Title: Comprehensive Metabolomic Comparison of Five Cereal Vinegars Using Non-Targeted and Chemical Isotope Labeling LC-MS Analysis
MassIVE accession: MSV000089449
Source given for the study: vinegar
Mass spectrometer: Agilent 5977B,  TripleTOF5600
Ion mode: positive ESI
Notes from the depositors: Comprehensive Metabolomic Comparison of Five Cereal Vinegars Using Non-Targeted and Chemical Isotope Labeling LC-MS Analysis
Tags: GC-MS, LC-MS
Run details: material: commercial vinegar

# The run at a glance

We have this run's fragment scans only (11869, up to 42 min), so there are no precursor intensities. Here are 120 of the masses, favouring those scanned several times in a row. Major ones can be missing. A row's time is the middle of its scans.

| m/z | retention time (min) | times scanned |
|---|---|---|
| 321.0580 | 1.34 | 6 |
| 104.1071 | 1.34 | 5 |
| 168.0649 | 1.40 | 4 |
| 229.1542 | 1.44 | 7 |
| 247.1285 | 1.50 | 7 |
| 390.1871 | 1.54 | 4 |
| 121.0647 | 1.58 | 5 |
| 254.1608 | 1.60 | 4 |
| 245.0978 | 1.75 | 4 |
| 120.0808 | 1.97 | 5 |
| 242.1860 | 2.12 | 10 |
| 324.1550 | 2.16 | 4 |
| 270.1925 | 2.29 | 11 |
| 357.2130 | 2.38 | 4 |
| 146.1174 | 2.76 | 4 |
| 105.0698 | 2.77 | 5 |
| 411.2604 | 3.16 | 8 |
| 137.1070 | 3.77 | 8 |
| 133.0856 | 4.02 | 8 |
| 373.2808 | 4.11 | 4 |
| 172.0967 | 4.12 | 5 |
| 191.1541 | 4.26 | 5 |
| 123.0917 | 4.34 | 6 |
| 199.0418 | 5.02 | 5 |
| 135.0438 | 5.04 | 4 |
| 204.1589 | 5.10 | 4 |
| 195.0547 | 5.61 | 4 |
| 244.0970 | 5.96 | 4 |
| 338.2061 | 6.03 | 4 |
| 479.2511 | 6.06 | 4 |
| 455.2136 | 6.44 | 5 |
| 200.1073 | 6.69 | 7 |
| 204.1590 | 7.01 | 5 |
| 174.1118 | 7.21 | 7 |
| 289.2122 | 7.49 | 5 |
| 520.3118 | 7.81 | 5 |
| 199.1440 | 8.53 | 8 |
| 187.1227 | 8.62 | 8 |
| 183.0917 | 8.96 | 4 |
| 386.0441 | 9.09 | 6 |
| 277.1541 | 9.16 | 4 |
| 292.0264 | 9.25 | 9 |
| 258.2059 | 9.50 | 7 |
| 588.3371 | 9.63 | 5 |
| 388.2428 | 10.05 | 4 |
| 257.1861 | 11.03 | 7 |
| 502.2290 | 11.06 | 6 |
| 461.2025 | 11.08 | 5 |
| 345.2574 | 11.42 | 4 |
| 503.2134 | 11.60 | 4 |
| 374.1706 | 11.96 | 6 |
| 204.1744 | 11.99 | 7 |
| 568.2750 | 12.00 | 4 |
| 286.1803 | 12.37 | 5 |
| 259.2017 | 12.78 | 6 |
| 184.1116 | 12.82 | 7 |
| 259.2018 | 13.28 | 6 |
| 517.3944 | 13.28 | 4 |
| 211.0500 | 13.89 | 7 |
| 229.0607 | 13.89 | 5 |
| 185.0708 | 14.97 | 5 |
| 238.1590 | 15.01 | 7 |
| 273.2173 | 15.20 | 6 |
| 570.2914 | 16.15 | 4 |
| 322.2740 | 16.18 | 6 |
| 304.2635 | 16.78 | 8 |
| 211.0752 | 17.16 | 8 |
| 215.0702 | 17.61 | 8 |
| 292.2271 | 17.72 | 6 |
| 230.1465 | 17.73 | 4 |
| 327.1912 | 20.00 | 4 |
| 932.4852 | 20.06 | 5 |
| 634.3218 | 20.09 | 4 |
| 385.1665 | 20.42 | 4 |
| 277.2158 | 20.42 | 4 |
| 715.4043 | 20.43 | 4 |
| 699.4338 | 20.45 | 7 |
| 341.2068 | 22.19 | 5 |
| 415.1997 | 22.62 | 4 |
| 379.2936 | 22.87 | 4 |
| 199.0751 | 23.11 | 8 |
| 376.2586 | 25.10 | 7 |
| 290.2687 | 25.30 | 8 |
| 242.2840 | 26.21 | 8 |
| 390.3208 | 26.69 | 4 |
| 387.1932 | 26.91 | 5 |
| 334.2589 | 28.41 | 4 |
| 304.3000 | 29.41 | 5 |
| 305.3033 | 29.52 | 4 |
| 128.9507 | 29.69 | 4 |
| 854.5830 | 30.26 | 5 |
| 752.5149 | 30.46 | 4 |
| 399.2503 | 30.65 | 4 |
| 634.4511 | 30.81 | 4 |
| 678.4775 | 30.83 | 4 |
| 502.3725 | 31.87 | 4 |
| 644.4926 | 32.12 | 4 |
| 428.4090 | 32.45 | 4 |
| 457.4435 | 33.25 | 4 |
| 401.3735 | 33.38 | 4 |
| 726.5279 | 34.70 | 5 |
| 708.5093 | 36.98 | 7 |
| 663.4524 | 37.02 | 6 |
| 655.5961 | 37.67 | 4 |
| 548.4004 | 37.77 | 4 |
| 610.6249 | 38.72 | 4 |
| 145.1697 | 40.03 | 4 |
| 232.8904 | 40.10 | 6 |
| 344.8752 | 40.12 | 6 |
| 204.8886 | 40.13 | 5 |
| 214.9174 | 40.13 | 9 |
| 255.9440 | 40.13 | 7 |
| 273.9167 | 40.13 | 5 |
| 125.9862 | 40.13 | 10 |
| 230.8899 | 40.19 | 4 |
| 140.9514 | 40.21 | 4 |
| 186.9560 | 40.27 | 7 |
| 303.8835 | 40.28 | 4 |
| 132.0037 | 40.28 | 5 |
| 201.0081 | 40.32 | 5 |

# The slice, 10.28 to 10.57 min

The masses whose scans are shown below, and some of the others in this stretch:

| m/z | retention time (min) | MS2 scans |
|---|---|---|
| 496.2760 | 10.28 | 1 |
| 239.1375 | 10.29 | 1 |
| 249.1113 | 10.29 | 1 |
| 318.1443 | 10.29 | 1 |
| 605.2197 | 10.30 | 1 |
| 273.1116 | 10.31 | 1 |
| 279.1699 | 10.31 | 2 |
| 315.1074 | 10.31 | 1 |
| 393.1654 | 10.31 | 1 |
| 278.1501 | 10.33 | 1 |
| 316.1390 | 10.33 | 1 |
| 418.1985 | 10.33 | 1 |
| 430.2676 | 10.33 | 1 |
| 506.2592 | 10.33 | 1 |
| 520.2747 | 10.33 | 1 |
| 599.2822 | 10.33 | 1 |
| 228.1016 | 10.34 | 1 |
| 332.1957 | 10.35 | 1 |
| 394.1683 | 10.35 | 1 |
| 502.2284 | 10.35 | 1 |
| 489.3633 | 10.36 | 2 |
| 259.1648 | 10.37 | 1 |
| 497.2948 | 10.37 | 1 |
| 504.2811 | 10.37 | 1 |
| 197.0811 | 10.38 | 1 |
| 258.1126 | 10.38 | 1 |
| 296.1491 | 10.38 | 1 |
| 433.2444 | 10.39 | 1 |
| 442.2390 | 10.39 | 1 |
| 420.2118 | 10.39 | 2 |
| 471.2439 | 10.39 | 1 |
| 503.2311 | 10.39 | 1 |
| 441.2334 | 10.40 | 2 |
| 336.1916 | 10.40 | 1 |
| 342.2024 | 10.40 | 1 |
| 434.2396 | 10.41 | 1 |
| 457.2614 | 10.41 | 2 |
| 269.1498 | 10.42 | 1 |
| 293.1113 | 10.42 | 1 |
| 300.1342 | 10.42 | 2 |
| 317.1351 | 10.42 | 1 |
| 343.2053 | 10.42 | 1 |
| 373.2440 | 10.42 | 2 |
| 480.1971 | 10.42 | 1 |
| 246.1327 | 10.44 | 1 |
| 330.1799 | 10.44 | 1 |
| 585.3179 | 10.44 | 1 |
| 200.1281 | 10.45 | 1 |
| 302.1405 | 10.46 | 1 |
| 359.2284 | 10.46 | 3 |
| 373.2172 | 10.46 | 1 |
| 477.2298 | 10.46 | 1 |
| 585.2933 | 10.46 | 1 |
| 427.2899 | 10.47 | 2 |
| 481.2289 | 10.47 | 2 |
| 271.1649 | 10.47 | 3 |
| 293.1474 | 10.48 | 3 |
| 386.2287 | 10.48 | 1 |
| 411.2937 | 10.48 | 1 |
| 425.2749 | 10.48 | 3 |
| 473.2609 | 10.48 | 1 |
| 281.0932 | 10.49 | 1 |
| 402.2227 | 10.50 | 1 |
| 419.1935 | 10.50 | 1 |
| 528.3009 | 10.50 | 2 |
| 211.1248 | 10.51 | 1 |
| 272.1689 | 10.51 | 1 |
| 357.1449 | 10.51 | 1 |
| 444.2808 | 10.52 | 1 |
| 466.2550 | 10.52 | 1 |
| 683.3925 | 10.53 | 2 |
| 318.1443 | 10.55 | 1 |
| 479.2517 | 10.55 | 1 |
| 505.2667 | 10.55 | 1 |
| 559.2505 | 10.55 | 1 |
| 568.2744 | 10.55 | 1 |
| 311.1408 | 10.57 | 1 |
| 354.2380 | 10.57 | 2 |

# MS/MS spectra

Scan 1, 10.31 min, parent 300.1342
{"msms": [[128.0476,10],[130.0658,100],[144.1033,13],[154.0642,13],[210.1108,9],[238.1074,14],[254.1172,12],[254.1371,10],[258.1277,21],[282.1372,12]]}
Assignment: By mass alone: 144.1033 C7H14NO2+, 130.0658 C9H8N+. Commonly read as 130.0658 (indole methylene), though other structures fit.

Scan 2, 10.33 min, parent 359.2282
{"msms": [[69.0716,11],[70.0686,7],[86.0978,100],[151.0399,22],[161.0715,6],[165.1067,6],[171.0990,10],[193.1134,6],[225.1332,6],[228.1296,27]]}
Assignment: Ion formula C16H31N4O5+; adduct and structure open. A better scan would help confirm this.

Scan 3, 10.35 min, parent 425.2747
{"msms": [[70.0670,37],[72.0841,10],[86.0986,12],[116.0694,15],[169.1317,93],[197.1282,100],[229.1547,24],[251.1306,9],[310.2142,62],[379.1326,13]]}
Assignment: Peaks explained: 229.1547 C11H21N2O3+, 197.1282 C10H17N2O2+. C21H37N4O5+; most likely C21H36N4O5 as [M+H]+. No structure assigned. Likely class: Polypeptides.

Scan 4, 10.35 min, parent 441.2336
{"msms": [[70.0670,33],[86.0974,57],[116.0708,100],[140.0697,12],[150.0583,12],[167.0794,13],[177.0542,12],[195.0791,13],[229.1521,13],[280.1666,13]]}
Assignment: Peaks explained: 116.0708 C5H10NO2+, 86.0974 C5H12N+. C20H33N4O7+; most likely C20H32N4O7 as [M+H]+. No structure assigned.
Chance of each structure for C20H32N4O7 [M+H]+:
- CCC(C)C(NC(=O)C(NC(=O)C1CCC(=O)N1)C(C)O)C(=O)N1CCCC1C(=O)O (in silico) (0.05)
- CC(C)CC(NC(=O)C(NC(=O)C1CCC(=O)N1)C(C)O)C(=O)N1CCCC1C(=O)O (in silico) (0.05)
- not listed (0.90)

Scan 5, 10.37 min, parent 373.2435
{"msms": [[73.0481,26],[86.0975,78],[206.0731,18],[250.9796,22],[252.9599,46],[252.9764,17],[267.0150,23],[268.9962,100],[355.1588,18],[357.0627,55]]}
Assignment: Ion formula probably C17H33N4O5+. A better scan would help confirm this. Much of the strong signal is not assigned to this ion.

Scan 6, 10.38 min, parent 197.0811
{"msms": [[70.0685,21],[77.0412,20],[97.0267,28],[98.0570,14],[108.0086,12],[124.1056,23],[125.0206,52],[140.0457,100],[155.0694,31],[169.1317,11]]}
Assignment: C10H13O4+; most likely C10H12O4 as [M+H]+. No structure assigned.

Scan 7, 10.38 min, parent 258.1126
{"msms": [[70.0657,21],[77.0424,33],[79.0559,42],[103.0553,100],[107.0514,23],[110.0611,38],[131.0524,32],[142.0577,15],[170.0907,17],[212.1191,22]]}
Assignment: By mass alone: 110.0611 C6H8NO+, 103.0553 C8H7+, 70.0657 C4H8N+. Commonly read as 70.0657 (proline immonium), though other structures fit.

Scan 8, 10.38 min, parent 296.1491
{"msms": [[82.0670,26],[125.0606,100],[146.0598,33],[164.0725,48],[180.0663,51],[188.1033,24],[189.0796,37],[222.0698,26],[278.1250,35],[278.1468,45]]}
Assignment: By mass alone: 125.0606 C7H9O2+.

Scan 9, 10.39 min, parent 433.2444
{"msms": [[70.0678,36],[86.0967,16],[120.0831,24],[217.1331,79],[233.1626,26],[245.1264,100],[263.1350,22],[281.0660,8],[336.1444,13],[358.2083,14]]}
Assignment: Assigned ions: 263.1350 C9H19N4O5+, 217.1331 C13H17N2O+, 86.0967 C5H12N+. C22H33N4O5+; most likely C22H32N4O5 as [M+H]+. No structure assigned. Likely class: Polypeptides.

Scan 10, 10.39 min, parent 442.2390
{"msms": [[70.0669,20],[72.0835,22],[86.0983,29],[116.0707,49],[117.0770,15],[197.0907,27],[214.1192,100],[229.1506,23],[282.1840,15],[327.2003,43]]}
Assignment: Ion formula probably C20H33N4O7+. The selected precursor is its M+1 isotope peak.

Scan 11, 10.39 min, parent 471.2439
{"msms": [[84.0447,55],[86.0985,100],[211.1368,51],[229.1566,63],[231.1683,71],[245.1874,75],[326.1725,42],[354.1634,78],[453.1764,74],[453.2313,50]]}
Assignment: Assigned product ions: 354.1634 C16H24N3O6+, 245.1874 C12H25N2O3+. Ion formula probably C21H35N4O8+.

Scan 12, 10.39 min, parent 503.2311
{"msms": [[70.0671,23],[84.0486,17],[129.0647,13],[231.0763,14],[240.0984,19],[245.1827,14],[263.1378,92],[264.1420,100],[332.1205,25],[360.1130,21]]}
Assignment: C24H32N5O7+; most likely C24H31N5O7 as [M+H]+. No structure assigned. Likely class: Polypeptides. The selected precursor is its M+1 isotope peak.

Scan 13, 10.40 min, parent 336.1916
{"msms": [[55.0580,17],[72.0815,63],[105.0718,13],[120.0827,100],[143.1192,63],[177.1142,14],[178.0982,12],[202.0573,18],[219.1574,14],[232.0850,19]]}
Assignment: C17H26N3O4+; most likely C17H25N3O4 as [M+H]+. No structure assigned.
Chance of each structure for C17H25N3O4 [M+H]+:
- Val-Ala-Phe, CC(NC(=O)C(N)C(C)C)C(=O)NC(Cc1ccccc1)C(=O)O (0.20)
- Ala-Val-Phe, CC(N)C(=O)NC(C(=O)NC(Cc1ccccc1)C(=O)O)C(C)C (0.16)
- Val-Phe-Ala, CC(NC(=O)C(Cc1ccccc1)NC(=O)C(N)C(C)C)C(=O)O (0.03)
- not listed (0.61)

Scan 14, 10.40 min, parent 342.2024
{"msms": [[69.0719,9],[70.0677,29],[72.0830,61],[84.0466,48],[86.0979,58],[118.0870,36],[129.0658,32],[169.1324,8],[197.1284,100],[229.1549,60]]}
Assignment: C16H28N3O5+; most likely C16H27N3O5 as [M+H]+. No structure assigned.

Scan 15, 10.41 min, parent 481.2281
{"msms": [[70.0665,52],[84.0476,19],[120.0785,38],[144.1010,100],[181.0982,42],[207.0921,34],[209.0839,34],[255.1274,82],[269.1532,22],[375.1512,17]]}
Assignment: By mass alone: 70.0665 C4H8N+. Commonly read as 70.0665 (proline immonium), though other structures fit.

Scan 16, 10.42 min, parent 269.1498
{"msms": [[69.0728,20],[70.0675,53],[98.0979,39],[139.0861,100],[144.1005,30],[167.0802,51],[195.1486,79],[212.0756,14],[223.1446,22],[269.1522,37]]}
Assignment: Neutral losses: CH2O2 to 223.1446, C2H2O3 to 195.1486.

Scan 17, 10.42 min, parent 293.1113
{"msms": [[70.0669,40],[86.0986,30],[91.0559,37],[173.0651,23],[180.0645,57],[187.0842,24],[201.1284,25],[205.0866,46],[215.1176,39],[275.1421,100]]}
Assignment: Not annotated.

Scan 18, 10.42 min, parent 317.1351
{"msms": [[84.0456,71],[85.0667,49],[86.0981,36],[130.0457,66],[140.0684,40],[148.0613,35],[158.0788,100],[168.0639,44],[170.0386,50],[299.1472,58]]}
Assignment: By mass alone: 84.0456 C4H6NO+. Commonly read as 84.0456 (glutamate or glutamine fragment), though other structures fit.

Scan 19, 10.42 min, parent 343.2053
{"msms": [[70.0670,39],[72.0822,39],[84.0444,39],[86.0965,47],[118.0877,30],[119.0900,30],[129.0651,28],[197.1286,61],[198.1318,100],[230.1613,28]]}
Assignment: Ion formula probably C16H28N3O5+. The selected precursor is its M+1 isotope peak.

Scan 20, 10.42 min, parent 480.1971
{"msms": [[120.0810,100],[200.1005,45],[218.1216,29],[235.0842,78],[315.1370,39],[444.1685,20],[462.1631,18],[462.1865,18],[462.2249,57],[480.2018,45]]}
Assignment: Neutral losses: H2O to 462.1865. By mass alone: 120.0810 C8H10N+. Commonly read as 120.0810 (phenylalanine immonium), though other structures fit.

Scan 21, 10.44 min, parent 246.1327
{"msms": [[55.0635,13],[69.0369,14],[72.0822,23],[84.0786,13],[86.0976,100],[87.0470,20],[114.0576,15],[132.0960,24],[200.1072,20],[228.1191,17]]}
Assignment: C11H20NO5+; most likely C11H19NO5 as [M+H]+. No structure assigned.

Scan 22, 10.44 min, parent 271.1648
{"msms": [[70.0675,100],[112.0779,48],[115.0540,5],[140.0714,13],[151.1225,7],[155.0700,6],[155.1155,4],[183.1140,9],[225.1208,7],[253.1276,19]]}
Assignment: Fragment formulas: 183.1140 C9H15N2O2+, 140.0714 C7H10NO2+. C13H23N2O4+; most likely C13H22N2O4 as [M+H]+. No structure assigned. Much of the strong signal is not assigned to this ion.

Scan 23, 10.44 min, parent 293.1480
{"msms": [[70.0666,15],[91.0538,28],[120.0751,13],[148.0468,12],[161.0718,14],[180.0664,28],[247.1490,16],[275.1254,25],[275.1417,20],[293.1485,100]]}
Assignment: Ion formula probably C13H22N2NaO4+. A better scan would help confirm this.

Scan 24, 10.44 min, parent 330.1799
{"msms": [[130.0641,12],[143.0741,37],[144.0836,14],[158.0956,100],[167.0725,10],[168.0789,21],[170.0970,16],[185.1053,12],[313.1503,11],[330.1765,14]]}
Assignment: Peaks explained: 170.0970 C12H12N+, 158.0956 C11H12N+, 130.0641 C9H8N+. C18H24N3O3+; most likely C18H23N3O3 as [M+H]+. No structure assigned.
Chance of each structure for C18H23N3O3 [M+H]+:
- CC1NC(C(=O)NC(C(=O)O)C(C)C)Cc2c1[nH]c1ccccc21 (in silico) (0.13)
- not listed (0.87)

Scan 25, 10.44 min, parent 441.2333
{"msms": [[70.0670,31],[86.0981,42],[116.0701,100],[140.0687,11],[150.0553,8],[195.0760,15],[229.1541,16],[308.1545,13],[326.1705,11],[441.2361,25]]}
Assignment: C20H33N4O7+; most likely C20H32N4O7 as [M+H]+. No structure assigned.
Chance of each structure for C20H32N4O7 [M+H]+:
- CCC(C)C(NC(=O)C(NC(=O)C1CCC(=O)N1)C(C)O)C(=O)N1CCCC1C(=O)O (in silico) (0.05)
- CC(C)CC(NC(=O)C(NC(=O)C1CCC(=O)N1)C(C)O)C(=O)N1CCCC1C(=O)O (in silico) (0.05)
- not listed (0.90)

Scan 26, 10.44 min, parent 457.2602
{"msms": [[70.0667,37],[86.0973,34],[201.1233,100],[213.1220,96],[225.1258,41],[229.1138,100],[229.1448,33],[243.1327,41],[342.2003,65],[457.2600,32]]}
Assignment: By mass alone: 86.0973 C5H12N+. Commonly read as 86.0973 (leucine or isoleucine immonium), though other structures fit.

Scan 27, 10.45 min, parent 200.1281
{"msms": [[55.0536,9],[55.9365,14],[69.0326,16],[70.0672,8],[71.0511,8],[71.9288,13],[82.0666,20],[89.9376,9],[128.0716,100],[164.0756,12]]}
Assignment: Ion formula probably C10H18NO3+. This ion alone may not settle the call.

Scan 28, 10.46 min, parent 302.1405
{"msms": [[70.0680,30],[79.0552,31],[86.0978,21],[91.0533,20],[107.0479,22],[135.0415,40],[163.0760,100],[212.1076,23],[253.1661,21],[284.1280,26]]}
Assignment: By mass alone: 86.0978 C5H12N+, 79.0552 C6H7+. Commonly read as 86.0978 (leucine or isoleucine immonium), though other structures fit.

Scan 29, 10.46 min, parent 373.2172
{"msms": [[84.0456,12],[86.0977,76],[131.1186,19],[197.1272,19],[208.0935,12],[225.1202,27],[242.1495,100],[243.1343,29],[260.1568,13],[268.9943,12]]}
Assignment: Ion formula probably C15H29N6O5+.
Chance of each structure for C15H28N6O5 [M+H]+:
- CC(C)CC(N)C(=O)NC(CCC(N)=O)C(=O)NC(CC(N)=O)C(N)=O (in silico) (0.07)
- CCC(C)C(NC(=O)C(N)CCC(N)=O)C(=O)NC(CC(N)=O)C(N)=O (in silico) (0.04)
- not listed (0.89)

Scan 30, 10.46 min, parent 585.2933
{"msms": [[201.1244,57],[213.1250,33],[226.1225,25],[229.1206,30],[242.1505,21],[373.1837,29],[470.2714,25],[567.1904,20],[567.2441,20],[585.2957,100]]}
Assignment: No confident match or formula.

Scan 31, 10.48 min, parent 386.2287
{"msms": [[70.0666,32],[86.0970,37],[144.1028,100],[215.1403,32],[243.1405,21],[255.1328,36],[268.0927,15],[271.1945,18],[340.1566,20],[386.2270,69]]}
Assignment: By mass alone: 144.1028 C7H14NO2+, 86.0970 C5H12N+. Commonly read as 86.0970 (leucine or isoleucine immonium), though other structures fit.

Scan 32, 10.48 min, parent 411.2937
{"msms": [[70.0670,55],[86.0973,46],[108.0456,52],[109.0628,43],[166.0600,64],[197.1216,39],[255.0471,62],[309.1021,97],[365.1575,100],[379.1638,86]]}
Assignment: By mass alone: 108.0456 C6H6NO+, 86.0973 C5H12N+. Commonly read as 86.0973 (leucine or isoleucine immonium), though other structures fit.

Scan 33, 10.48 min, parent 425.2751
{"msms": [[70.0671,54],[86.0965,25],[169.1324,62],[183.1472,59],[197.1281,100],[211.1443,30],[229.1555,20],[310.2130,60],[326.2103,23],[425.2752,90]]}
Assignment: Fragments: 310.2130 C16H28N3O3+, 211.1443 C11H19N2O2+, 197.1281 C10H17N2O2+, 169.1324 C9H17N2O+. C21H37N4O5+; most likely C21H36N4O5 as [M+H]+. No structure assigned.
Chance of each structure for C21H36N4O5 [M+H]+:
- CC(C)CC(N)C(=O)N1CCCC1C(=O)NC(C(=O)N1CCCC1C(=O)O)C(C)C (in silico) (0.14)
- CCC(C)C(N)C(=O)N1CCCC1C(=O)NC(C(=O)N1CCCC1C(=O)O)C(C)C (in silico) (0.04)
- not listed (0.82)

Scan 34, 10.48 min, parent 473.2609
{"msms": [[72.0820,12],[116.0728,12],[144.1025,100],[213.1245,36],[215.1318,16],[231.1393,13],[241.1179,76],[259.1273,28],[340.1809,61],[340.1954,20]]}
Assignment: By mass alone: 72.0820 C4H10N+.

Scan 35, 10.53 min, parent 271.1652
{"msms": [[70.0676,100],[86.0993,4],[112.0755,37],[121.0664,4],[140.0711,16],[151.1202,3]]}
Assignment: Ion formula probably C13H23N2O4+. A better scan would help confirm this. Much of the strong signal is not assigned to this ion.

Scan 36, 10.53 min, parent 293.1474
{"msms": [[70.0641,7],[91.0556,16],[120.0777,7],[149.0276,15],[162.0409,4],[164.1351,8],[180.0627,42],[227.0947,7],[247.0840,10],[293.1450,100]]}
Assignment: Ion formula probably C13H22N2NaO4+. A better scan would help confirm this.

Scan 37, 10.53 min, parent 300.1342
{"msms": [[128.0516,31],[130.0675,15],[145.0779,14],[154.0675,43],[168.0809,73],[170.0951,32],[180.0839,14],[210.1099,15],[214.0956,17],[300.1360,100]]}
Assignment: Ion formula probably C16H18N3O3+.

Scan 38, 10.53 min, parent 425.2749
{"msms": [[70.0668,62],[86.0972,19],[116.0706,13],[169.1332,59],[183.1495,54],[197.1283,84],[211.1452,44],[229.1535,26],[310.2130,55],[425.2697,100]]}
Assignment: By mass alone: 116.0706 C5H10NO2+, 86.0972 C5H12N+. Commonly read as 86.0972 (leucine or isoleucine immonium), though other structures fit.

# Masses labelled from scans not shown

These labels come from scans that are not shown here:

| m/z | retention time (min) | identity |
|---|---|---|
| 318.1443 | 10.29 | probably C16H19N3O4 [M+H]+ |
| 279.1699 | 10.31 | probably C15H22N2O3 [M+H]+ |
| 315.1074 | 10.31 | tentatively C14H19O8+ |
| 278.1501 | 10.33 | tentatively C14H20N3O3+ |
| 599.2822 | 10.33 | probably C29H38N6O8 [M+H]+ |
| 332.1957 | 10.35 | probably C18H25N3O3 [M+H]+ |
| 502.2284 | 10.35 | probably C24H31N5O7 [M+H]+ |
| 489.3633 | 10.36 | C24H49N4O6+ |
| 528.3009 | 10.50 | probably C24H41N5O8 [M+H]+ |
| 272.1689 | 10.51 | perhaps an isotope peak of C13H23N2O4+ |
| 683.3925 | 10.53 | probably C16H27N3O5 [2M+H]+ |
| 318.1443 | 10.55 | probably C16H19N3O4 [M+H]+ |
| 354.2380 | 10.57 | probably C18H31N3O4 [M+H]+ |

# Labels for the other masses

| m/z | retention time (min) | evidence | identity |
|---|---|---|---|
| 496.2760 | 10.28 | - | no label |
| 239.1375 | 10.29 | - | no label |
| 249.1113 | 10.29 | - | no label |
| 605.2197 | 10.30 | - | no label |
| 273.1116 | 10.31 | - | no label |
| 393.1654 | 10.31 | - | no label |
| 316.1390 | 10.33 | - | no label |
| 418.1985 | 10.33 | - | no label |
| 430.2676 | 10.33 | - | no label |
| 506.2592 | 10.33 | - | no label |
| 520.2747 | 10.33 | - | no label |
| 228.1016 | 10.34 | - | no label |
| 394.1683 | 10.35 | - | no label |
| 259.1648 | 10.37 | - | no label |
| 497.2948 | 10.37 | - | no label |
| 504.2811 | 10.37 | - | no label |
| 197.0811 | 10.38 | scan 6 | probably C10H12O4 [M+H]+ |
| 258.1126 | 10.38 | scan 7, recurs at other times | no label (perhaps background, or a peak's tail) |
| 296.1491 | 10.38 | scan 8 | no label |
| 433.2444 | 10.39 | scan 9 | probably C22H32N4O5 [M+H]+ |
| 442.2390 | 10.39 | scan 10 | perhaps an isotope peak of C20H33N4O7+ |
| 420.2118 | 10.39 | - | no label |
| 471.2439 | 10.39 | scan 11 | tentatively C21H35N4O8+ |
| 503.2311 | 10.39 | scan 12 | perhaps an isotope peak of C24H32N5O7+ |
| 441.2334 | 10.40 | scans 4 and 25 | probably C20H32N4O7 [M+H]+ |
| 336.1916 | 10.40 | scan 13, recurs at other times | probably C17H25N3O4 [M+H]+ (perhaps background, or a peak's tail) |
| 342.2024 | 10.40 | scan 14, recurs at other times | probably C16H27N3O5 [M+H]+ (perhaps background, or a peak's tail) |
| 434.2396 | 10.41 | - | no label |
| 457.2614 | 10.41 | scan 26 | no label |
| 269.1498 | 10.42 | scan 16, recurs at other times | no label (perhaps background, or a peak's tail) |
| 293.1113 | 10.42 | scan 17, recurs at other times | no label (perhaps background, or a peak's tail) |
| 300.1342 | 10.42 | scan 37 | tentatively C16H18N3O3+ |
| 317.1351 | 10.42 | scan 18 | no label |
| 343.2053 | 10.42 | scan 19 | perhaps an isotope peak of C16H28N3O5+ |
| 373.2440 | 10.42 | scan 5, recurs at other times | tentatively C17H33N4O5+ (the spectrum may be mixed) (perhaps background, or a peak's tail) |
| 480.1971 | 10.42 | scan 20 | no label |
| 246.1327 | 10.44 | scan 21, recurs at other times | probably C11H19NO5 [M+H]+ (perhaps background, or a peak's tail) |
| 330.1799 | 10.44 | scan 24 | probably C18H23N3O3 [M+H]+ |
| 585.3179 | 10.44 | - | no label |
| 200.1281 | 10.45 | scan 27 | tentatively C10H18NO3+ |
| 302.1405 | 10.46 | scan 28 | no label |
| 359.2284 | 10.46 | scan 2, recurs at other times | probably C16H31N4O5+ (perhaps background, or a peak's tail) |
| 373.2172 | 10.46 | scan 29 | tentatively C15H29N6O5+ |
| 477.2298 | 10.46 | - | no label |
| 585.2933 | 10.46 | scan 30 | no label |
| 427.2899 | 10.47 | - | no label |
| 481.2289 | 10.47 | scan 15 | no label |
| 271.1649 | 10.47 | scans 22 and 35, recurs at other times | probably C13H22N2O4 [M+H]+ (the spectrum may be mixed) (perhaps background, or a peak's tail) |
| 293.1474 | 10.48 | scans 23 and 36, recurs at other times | tentatively C13H22N2NaO4+ (perhaps background, or a peak's tail) |
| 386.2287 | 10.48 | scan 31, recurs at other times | no label (perhaps background, or a peak's tail) |
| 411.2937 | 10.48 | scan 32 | no label |
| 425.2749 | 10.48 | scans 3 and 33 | probably C21H36N4O5 [M+H]+ |
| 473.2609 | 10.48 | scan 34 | no label |
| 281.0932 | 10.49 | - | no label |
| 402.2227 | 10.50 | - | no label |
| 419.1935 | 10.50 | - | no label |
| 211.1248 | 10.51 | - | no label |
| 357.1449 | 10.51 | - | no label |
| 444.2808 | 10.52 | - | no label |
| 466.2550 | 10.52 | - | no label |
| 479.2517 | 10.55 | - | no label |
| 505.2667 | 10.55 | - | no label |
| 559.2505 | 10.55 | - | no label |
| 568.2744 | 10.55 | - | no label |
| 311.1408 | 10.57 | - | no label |